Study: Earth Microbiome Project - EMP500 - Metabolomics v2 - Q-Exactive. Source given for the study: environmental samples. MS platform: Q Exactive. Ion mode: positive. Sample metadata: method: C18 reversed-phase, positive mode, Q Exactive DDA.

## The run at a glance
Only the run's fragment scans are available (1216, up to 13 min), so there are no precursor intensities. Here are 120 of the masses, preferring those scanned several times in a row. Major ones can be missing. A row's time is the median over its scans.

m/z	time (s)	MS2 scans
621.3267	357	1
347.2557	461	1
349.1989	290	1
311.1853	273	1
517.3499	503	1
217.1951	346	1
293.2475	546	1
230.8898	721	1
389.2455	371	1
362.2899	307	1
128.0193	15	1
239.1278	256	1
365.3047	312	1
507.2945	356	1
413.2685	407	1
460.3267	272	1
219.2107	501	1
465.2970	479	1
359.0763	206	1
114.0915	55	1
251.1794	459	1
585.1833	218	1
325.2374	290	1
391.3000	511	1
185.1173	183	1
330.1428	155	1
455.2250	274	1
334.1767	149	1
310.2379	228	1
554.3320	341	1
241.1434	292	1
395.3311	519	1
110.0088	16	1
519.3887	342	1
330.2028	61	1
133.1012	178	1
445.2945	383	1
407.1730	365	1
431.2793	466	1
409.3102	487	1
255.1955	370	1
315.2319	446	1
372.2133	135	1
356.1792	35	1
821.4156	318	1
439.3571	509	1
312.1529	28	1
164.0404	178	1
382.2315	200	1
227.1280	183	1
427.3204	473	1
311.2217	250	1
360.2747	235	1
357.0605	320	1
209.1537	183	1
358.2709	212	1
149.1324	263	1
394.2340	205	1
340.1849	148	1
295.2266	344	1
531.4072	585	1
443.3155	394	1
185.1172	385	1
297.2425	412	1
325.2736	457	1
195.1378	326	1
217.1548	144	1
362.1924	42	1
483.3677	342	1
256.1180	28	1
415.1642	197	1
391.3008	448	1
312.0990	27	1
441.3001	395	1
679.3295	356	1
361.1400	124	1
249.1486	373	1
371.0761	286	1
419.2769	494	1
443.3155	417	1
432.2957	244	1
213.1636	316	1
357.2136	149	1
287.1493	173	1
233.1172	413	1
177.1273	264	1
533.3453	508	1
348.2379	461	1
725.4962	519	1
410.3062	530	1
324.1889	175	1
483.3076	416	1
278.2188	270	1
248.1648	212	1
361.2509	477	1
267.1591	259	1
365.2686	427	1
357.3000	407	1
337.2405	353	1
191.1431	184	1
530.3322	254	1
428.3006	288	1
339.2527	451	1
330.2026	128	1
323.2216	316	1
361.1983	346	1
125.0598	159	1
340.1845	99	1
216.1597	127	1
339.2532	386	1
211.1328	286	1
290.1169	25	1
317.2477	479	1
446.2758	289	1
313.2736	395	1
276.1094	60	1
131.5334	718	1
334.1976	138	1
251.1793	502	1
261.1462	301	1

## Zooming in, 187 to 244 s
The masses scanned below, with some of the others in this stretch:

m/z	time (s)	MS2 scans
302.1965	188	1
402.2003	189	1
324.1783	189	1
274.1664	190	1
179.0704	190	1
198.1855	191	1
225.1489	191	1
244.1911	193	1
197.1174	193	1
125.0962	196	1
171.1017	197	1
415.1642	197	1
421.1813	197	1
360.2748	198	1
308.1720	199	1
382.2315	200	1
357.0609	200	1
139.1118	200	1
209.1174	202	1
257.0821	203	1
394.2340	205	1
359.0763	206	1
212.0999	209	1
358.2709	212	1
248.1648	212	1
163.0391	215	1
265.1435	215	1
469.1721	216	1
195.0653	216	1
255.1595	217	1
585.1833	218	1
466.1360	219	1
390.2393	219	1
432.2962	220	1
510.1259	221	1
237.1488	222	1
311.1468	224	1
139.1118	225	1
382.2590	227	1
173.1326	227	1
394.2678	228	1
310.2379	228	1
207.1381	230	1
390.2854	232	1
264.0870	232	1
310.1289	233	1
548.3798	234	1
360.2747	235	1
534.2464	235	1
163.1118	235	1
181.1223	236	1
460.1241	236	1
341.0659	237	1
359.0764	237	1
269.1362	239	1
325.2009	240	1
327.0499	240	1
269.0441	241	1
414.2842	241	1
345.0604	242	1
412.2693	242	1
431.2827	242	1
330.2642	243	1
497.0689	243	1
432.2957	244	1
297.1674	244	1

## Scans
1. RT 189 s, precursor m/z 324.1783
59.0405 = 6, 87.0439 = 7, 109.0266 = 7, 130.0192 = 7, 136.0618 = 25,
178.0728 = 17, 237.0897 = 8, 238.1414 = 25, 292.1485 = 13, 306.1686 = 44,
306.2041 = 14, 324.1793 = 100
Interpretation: Tentative composition C15H27NNaO5+. This ion alone may not settle the call.

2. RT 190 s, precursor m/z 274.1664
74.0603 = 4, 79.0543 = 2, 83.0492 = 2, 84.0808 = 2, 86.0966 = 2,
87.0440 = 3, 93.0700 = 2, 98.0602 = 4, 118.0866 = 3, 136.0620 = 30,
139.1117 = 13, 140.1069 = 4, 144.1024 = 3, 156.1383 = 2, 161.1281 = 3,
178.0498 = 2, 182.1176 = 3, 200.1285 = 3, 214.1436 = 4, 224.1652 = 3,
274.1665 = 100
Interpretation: Tentative composition C14H20N5O+. This ion alone may not settle the call. (p = 0.55).
Fragment ions:
  m/z 74.0603 C3H8NO+
  m/z 79.0543 C6H7+
  m/z 83.0492 C5H7O+
  m/z 84.0808 C5H10N+
  m/z 86.0966 C5H12N+
  m/z 93.0700 C7H9+
  m/z 98.0602 C5H8NO+
  m/z 136.0620 C5H6N5+
  m/z 139.1117 C9H15O+
  m/z 140.1069 C8H14NO+
  m/z 274.1665 precursor

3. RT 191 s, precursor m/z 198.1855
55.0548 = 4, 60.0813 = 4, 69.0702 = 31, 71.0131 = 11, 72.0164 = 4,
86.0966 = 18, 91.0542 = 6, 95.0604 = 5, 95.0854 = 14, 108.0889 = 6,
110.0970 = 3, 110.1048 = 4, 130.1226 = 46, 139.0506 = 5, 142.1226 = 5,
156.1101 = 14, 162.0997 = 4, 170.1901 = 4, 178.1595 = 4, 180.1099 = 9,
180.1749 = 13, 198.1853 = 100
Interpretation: Ion C12H24NO+, likely [M+H]+ of C12H23NO; structure open. (p = 0.83).
Fragment ions:
  m/z 55.0548 C4H7+
  m/z 60.0813 C3H10N+
  m/z 69.0702 C5H9+
  m/z 86.0966 C5H12N+
  m/z 91.0542 C7H7+
  m/z 95.0854 C7H11+
  m/z 110.0970 C7H12N+ (C5H12O lost)
  m/z 130.1226 C7H16NO+ (C5H8 lost)
  m/z 142.1226 C8H16NO+ (C4H8 lost)
  m/z 170.1901 C11H24N+ (CO lost)
  m/z 180.1749 C12H22N+ (H2O lost)
  m/z 198.1853 precursor

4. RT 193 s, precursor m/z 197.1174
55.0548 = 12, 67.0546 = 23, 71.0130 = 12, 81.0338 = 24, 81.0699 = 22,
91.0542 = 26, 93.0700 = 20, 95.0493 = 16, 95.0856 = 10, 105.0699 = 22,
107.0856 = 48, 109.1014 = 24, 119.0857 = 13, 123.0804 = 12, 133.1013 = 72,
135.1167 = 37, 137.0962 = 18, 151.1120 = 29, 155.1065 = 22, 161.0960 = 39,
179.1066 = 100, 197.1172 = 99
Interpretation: [M+H]+ of C11H16O3, probably Loliolide, CC1(C)CC(O)CC2(C)OC(=O)C=C12. (p = 0.81).
Fragment ions:
  m/z 55.0548 C4H7+
  m/z 67.0546 C5H7+
  m/z 71.0130 C3H3O2+
  m/z 81.0338 C5H5O+
  m/z 81.0699 C6H9+
  m/z 91.0542 C7H7+
  m/z 93.0700 C7H9+
  m/z 95.0493 C6H7O+
  m/z 95.0856 C7H11+
  m/z 105.0699 C8H9+ (C3H8O3 lost)
  m/z 107.0856 C8H11+ (C3H6O3 lost)
  m/z 109.1014 C8H13+ (C3H4O3 lost)
  m/z 119.0857 C9H11+ (C2H6O3 lost)
  m/z 123.0804 C8H11O+ (C3H6O2 lost)
  m/z 137.0962 C9H13O+ (C2H4O2 lost)
  m/z 151.1120 C10H15O+ (CH2O2 lost)
  m/z 155.1065 C9H15O2+ (C2H2O lost)
  m/z 161.0960 C11H13O+ (2 H2O lost)
  m/z 179.1066 C11H15O2+ (H2O lost)
  m/z 197.1172 precursor
Structure candidates for C11H16O3 [M+H]+, most likely first:
  Loliolide, CC1(C)CC(O)CC2(C)OC(=O)C=C12: 0.81
  not listed: 0.19

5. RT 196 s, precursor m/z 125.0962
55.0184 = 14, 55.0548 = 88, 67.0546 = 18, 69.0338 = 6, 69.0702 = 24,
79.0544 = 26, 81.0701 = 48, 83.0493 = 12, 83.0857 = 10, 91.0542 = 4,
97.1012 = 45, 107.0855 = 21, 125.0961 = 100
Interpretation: Ion C8H13O+, likely [M+H]+ of C8H12O; structure open. (p = 0.79).
Fragment ions:
  m/z 55.0184 C3H3O+ (C5H10 lost)
  m/z 55.0548 C4H7+ (C4H6O lost)
  m/z 67.0546 C5H7+ (C3H6O lost)
  m/z 69.0338 C4H5O+ (C4H8 lost)
  m/z 69.0702 C5H9+ (C3H4O lost)
  m/z 79.0544 C6H7+ (C2H6O lost)
  m/z 81.0701 C6H9+ (C2H4O lost)
  m/z 83.0493 C5H7O+ (C3H6 lost)
  m/z 83.0857 C6H11+ (C2H2O lost)
  m/z 91.0542 C7H7+
  m/z 97.1012 C7H13+ (CO lost)
  m/z 107.0855 C8H11+ (H2O lost)
  m/z 125.0961 precursor

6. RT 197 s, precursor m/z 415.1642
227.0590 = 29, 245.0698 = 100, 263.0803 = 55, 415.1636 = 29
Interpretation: Candidate ion formulas, none certain: C17H27N4O6S+ 0.14.

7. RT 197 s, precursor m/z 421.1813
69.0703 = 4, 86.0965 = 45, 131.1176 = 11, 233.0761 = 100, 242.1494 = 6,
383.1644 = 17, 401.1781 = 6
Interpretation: Small ions: 131.1176 C6H15N2O+, 86.0965 C5H12N+. Possible markers: 86.0965 (leucine or isoleucine immonium).

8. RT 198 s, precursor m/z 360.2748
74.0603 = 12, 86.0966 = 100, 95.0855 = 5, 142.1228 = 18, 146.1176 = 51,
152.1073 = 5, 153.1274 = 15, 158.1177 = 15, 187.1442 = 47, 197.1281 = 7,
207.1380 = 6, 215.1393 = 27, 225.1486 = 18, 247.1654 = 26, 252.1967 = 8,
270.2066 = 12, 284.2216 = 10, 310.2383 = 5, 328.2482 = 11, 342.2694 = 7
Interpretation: Neutral losses: CH4O to 328.2482. Small ions: 158.1177 C8H16NO2+, 153.1274 C10H17O+, 146.1176 C7H16NO2+, 142.1228 C8H16NO+, 86.0966 C5H12N+, 74.0603 C3H8NO+. Possible markers: 86.0966 (leucine or isoleucine immonium).

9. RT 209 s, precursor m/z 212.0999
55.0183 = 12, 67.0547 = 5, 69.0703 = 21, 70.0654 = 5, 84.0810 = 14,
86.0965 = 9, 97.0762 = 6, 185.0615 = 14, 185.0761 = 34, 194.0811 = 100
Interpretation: Small ions: 97.0762 C5H9N2+, 86.0965 C5H12N+, 84.0810 C5H10N+.

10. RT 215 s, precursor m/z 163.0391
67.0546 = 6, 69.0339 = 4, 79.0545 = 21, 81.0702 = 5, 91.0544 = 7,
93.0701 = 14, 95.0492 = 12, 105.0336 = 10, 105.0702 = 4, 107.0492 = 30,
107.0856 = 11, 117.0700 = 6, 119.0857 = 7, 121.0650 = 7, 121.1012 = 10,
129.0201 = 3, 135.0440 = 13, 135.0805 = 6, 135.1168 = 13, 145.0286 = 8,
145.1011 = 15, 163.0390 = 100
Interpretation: Composition C9H7O3+; not identified further.

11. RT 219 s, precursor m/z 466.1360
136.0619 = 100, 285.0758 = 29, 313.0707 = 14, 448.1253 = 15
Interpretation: Neutral losses: H2O to 448.1253. Candidate ion formulas, none certain: C22H20N5O7+ 0.79. Under C22H20N5O7+: assigned ions: 448.1253 C22H18N5O6+, 313.0707 C17H13O6+, 285.0758 C16H13O5+, 136.0619 C5H6N5+.

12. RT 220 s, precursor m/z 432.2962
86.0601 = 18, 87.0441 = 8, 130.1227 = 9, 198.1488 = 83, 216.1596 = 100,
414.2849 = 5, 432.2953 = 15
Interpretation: Tentative composition C22H42NO7+. (p = 0.90).
Fragment ions:
  m/z 86.0601 C4H8NO+
  m/z 87.0441 C4H7O2+
  m/z 130.1227 C7H16NO+
  m/z 198.1488 C11H20NO2+
  m/z 216.1596 C11H22NO3+
  m/z 414.2849 C22H40NO6+ (H2O lost)
  m/z 432.2953 precursor

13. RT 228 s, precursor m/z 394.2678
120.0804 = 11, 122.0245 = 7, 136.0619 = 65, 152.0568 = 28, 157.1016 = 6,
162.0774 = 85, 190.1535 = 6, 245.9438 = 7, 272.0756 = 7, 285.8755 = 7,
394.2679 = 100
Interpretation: Small ions: 162.0774 C7H8N5+, 157.1016 C12H13+, 136.0619 C5H6N5+, 120.0804 C8H10N+. Possible markers: 136.0619 (protonated adenine).

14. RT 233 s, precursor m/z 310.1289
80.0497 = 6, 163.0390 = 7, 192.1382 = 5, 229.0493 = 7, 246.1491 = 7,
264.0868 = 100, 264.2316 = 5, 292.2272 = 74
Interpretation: Tentative composition C15H20NO6+. (p = 0.55).
Fragment ions:
  m/z 80.0497 C5H6N+
  m/z 163.0390 C9H7O3+
  m/z 192.1382 C12H18NO+
  m/z 229.0493 C13H9O4+
  m/z 264.0868 C13H14NO5+ (C2H6O lost)

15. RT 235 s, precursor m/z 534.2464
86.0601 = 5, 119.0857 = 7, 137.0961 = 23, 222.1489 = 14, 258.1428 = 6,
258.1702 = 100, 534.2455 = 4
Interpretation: Small ions: 137.0961 C9H13O+, 119.0857 C9H11+.

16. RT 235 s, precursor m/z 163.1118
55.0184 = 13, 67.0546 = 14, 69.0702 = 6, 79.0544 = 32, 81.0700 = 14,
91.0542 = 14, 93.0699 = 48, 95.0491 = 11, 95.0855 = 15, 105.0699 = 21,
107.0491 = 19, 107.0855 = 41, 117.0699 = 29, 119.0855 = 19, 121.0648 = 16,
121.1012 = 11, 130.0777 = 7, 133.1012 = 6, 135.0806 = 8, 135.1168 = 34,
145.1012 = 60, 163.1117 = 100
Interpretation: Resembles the [M+H-2H2O]+ spectrum of Dihydrojasmonic Acid (CCCCCC1C(=O)CCC1CC(=O)O, m/z 177.1274); the precursor differs by -CH2. That gives C11H15O+. The link is tentative.
Fragment ions:
  m/z 55.0184 C3H3O+
  m/z 67.0546 C5H7+ (C6H8O lost)
  m/z 69.0702 C5H9+ (C6H6O lost)
  m/z 79.0544 C6H7+ (C5H8O lost)
  m/z 81.0700 C6H9+ (C5H6O lost)
  m/z 91.0542 C7H7+ (C4H8O lost)
  m/z 93.0699 C7H9+ (C4H6O lost)
  m/z 95.0491 C6H7O+ (C5H8 lost)
  m/z 95.0855 C7H11+ (C4H4O lost)
  m/z 105.0699 C8H9+ (C3H6O lost)
  m/z 107.0491 C7H7O+ (C4H8 lost)
  m/z 107.0855 C8H11+ (C3H4O lost)
  m/z 117.0699 C9H9+ (C2H6O lost)
  m/z 119.0855 C9H11+ (C2H4O lost)
  m/z 121.0648 C8H9O+ (C3H6 lost)
  m/z 130.0777 C10H10+•
  m/z 135.0806 C9H11O+ (C2H4 lost)
  m/z 163.1117 precursor

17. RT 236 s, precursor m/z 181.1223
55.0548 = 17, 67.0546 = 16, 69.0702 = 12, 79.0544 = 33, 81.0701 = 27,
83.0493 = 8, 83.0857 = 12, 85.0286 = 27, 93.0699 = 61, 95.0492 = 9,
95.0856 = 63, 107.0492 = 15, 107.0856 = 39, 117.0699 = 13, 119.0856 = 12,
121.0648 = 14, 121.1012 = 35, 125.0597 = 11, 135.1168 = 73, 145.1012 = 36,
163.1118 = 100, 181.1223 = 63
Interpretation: Putatively Dihydroactinidiolide (C11H16O2, [M+H]+): CC1(C)CCCC2(C)OC(=O)C=C12.
Fragment ions:
  m/z 55.0548 C4H7+
  m/z 67.0546 C5H7+
  m/z 69.0702 C5H9+
  m/z 79.0544 C6H7+
  m/z 81.0701 C6H9+
  m/z 93.0699 C7H9+ (C4H8O2 lost)
  m/z 95.0492 C6H7O+ (C5H10O lost)
  m/z 95.0856 C7H11+ (C4H6O2 lost)
  m/z 107.0492 C7H7O+ (C4H10O lost)
  m/z 107.0856 C8H11+ (C3H6O2 lost)
  m/z 119.0856 C9H11+ (C2H6O2 lost)
  m/z 121.0648 C8H9O+ (C3H8O lost)
  m/z 125.0597 C7H9O2+ (C4H8 lost)
  m/z 163.1118 C11H15O+ (H2O lost)
  m/z 181.1223 precursor

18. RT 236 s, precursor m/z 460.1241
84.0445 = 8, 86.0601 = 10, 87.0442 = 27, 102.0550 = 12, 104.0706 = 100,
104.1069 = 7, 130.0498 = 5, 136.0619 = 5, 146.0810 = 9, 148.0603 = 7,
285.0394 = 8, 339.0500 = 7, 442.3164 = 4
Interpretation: Tentative composition C22H22NO10+. (p = 0.83).
Fragment ions:
  m/z 84.0445 C4H6NO+
  m/z 86.0601 C4H8NO+
  m/z 87.0442 C4H7O2+
  m/z 102.0550 C4H8NO2+
  m/z 104.0706 C4H10NO2+
  m/z 130.0498 C5H8NO3+
  m/z 146.0810 C6H12NO3+
  m/z 148.0603 C5H10NO4+
  m/z 285.0394 C15H9O6+
  m/z 339.0500 C18H11O7+

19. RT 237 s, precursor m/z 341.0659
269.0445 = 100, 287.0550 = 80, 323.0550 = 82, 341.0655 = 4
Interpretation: Composition C18H13O7+; not identified further. (p = 1.00).
Fragment ions:
  m/z 269.0445 C15H9O5+ (C3H4O2 lost)
  m/z 287.0550 C15H11O6+ (C3H2O lost)
  m/z 323.0550 C18H11O6+ (H2O lost)
  m/z 341.0655 precursor

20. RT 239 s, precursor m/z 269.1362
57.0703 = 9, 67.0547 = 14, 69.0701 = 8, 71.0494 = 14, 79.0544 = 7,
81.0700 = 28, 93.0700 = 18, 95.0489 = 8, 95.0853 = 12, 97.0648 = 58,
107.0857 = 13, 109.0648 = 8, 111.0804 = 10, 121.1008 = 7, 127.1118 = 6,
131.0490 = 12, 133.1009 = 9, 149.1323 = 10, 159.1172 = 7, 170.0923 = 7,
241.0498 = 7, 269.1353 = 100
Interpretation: Composition C12H22NaO5+; not identified further. This ion alone may not settle the call. (p = 0.93).
Fragment ions:
  m/z 57.0703 C4H9+
  m/z 67.0547 C5H7+
  m/z 69.0701 C5H9+
  m/z 71.0494 C4H7O+
  m/z 79.0544 C6H7+
  m/z 81.0700 C6H9+
  m/z 93.0700 C7H9+
  m/z 95.0489 C6H7O+
  m/z 95.0853 C7H11+
  m/z 97.0648 C6H9O+
  m/z 107.0857 C8H11+
  m/z 109.0648 C7H9O+
  m/z 111.0804 C7H11O+
  m/z 127.1118 C8H15O+
  m/z 131.0490 C9H7O+
  m/z 149.1323 C11H17+
  m/z 269.1353 precursor

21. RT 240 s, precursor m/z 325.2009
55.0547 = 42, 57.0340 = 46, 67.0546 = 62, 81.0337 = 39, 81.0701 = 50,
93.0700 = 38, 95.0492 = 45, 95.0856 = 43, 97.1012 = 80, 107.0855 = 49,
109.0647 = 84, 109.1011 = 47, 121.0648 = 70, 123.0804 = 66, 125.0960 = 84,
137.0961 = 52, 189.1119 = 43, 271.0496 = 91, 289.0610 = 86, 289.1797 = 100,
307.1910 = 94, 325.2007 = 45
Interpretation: Composition C18H29O5+; not identified further. (p = 0.94).
Fragment ions:
  m/z 55.0547 C4H7+
  m/z 57.0340 C3H5O+
  m/z 67.0546 C5H7+
  m/z 81.0337 C5H5O+
  m/z 81.0701 C6H9+
  m/z 93.0700 C7H9+
  m/z 95.0492 C6H7O+
  m/z 95.0856 C7H11+
  m/z 97.1012 C7H13+
  m/z 107.0855 C8H11+
  m/z 109.0647 C7H9O+
  m/z 109.1011 C8H13+
  m/z 121.0648 C8H9O+
  m/z 123.0804 C8H11O+
  m/z 125.0960 C8H13O+
  m/z 137.0961 C9H13O+
  m/z 189.1119 C9H17O4+
  m/z 289.1797 C18H25O3+ (2 H2O lost)
  m/z 307.1910 C18H27O4+ (H2O lost)
  m/z 325.2007 precursor

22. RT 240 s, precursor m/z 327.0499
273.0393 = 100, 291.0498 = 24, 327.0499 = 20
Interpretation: Composition C17H11O7+; not identified further. This ion alone may not settle the call. (p = 0.97).
Fragment ions:
  m/z 273.0393 C14H9O6+ (C3H2O lost)
  m/z 327.0499 precursor

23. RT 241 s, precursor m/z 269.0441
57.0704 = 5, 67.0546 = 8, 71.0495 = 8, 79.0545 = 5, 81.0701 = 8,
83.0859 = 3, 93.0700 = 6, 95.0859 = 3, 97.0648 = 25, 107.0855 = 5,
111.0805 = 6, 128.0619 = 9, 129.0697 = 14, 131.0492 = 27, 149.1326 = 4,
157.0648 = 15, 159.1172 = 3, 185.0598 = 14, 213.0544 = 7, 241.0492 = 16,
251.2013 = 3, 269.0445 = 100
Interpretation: Level 4: C15H9O5+.
Fragment ions:
  m/z 185.0598 C12H9O2+ (C3O3 lost)
  m/z 213.0544 C13H9O3+ (C2O2 lost)
  m/z 241.0492 C14H9O4+ (CO lost)
  m/z 269.0445 precursor

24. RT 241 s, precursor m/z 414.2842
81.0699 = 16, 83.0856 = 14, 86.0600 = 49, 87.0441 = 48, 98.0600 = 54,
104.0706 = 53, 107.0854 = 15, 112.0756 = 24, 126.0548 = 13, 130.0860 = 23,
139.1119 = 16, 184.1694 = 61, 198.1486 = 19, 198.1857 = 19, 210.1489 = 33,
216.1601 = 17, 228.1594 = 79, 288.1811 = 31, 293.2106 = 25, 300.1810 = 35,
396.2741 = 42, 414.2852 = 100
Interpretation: Ion C22H40NO6+, likely [M+H]+ of C22H39NO6; structure open. (p = 0.82).
Fragment ions:
  m/z 81.0699 C6H9+
  m/z 83.0856 C6H11+
  m/z 86.0600 C4H8NO+
  m/z 87.0441 C4H7O2+
  m/z 98.0600 C5H8NO+
  m/z 104.0706 C4H10NO2+
  m/z 107.0854 C8H11+
  m/z 112.0756 C6H10NO+
  m/z 126.0548 C6H8NO2+
  m/z 130.0860 C6H12NO2+
  m/z 139.1119 C9H15O+
  m/z 184.1694 C11H22NO+
  m/z 198.1486 C11H20NO2+
  m/z 198.1857 C12H24NO+
  m/z 210.1489 C12H20NO2+
  m/z 216.1601 C11H22NO3+
  m/z 228.1594 C12H22NO3+
  m/z 288.1811 C14H26NO5+
  m/z 293.2106 C18H29O3+
  m/z 300.1810 C15H26NO5+
  m/z 396.2741 C22H38NO5+ (H2O lost)
  m/z 414.2852 precursor

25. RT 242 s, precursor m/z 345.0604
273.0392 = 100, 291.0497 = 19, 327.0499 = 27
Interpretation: Composition C17H13O8+; not identified further. (p = 0.99).
Fragment ions:
  m/z 273.0392 C14H9O6+ (C3H4O2 lost)
  m/z 291.0497 C14H11O7+ (C3H2O lost)
  m/z 327.0499 C17H11O7+ (H2O lost)

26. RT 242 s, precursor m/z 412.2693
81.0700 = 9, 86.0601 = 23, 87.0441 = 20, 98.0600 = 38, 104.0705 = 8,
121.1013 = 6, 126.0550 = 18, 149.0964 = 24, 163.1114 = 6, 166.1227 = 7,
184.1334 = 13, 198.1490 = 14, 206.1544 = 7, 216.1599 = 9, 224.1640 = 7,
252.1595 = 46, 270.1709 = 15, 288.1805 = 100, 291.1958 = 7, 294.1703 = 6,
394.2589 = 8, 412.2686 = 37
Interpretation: Composition C22H38NO6+; not identified further. (p = 0.95).
Fragment ions:
  m/z 81.0700 C6H9+
  m/z 86.0601 C4H8NO+
  m/z 87.0441 C4H7O2+
  m/z 98.0600 C5H8NO+
  m/z 104.0705 C4H10NO2+
  m/z 126.0550 C6H8NO2+
  m/z 149.0964 C10H13O+
  m/z 163.1114 C11H15O+
  m/z 166.1227 C10H16NO+
  m/z 184.1334 C10H18NO2+
  m/z 198.1490 C11H20NO2+
  m/z 206.1544 C13H20NO+
  m/z 216.1599 C11H22NO3+
  m/z 224.1640 C13H22NO2+
  m/z 252.1595 C14H22NO3+
  m/z 270.1709 C14H24NO4+
  m/z 288.1805 C14H26NO5+
  m/z 291.1958 C18H27O3+
  m/z 294.1703 C16H24NO4+
  m/z 394.2589 C22H36NO5+ (H2O lost)
  m/z 412.2686 precursor

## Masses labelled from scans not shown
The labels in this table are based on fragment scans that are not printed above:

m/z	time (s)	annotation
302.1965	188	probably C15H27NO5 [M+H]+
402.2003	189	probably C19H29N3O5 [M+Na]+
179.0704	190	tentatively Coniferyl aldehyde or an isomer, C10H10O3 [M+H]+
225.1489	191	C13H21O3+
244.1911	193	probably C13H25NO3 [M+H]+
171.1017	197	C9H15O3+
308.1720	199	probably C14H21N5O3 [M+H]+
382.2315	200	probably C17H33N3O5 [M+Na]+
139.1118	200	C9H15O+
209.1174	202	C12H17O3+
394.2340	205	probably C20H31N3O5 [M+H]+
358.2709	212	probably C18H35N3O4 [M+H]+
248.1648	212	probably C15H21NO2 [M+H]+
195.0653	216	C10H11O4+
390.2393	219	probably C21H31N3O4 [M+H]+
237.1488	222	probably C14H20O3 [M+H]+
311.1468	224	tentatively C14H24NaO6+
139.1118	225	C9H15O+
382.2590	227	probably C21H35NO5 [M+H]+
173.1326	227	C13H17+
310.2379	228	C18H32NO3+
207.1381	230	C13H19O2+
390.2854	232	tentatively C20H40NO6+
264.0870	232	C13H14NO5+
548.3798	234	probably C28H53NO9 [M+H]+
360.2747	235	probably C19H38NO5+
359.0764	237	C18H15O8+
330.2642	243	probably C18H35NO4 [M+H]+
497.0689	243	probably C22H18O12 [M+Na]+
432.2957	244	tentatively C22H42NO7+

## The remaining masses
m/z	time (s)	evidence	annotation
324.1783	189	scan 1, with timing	probably [M+Na]+ of the molecule that gives 302.1965 (C15H27NO5)
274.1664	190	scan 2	tentatively C14H20N5O+
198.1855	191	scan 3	probably C12H23NO [M+H]+
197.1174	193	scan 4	likely Loliolide, C11H16O3 [M+H]+
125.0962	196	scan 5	probably C8H12O [M+H]+
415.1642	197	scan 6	not assigned
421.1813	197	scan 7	not assigned
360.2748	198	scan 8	not assigned
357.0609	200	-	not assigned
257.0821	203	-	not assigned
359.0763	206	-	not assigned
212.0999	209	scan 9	not assigned
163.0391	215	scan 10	probably C9H7O3+
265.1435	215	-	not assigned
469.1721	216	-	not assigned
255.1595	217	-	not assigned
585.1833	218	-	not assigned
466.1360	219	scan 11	not assigned
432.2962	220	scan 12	tentatively C22H42NO7+
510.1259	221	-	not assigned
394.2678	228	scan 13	not assigned
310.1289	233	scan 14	tentatively C15H20NO6+
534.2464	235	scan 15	not assigned
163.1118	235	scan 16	C11H15O+
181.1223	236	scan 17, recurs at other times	putatively Dihydroactinidiolide, C11H16O2 [M+H]+ (perhaps background, or a peak's tail)
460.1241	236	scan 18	tentatively C22H22NO10+
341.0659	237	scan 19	C18H13O7+
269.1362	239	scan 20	probably C12H22NaO5+
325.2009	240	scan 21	C18H29O5+
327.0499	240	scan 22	probably C17H11O7+
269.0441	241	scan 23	C15H9O5+
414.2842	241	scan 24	probably C22H39NO6 [M+H]+
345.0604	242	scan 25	C17H13O8+
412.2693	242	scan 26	C22H38NO6+
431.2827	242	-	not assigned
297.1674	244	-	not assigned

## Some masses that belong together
- At 188 s, 2 masses probably come from one molecule, C15H27NO5: 302.1965 [M+H]+ and 324.1783 [M+Na]+.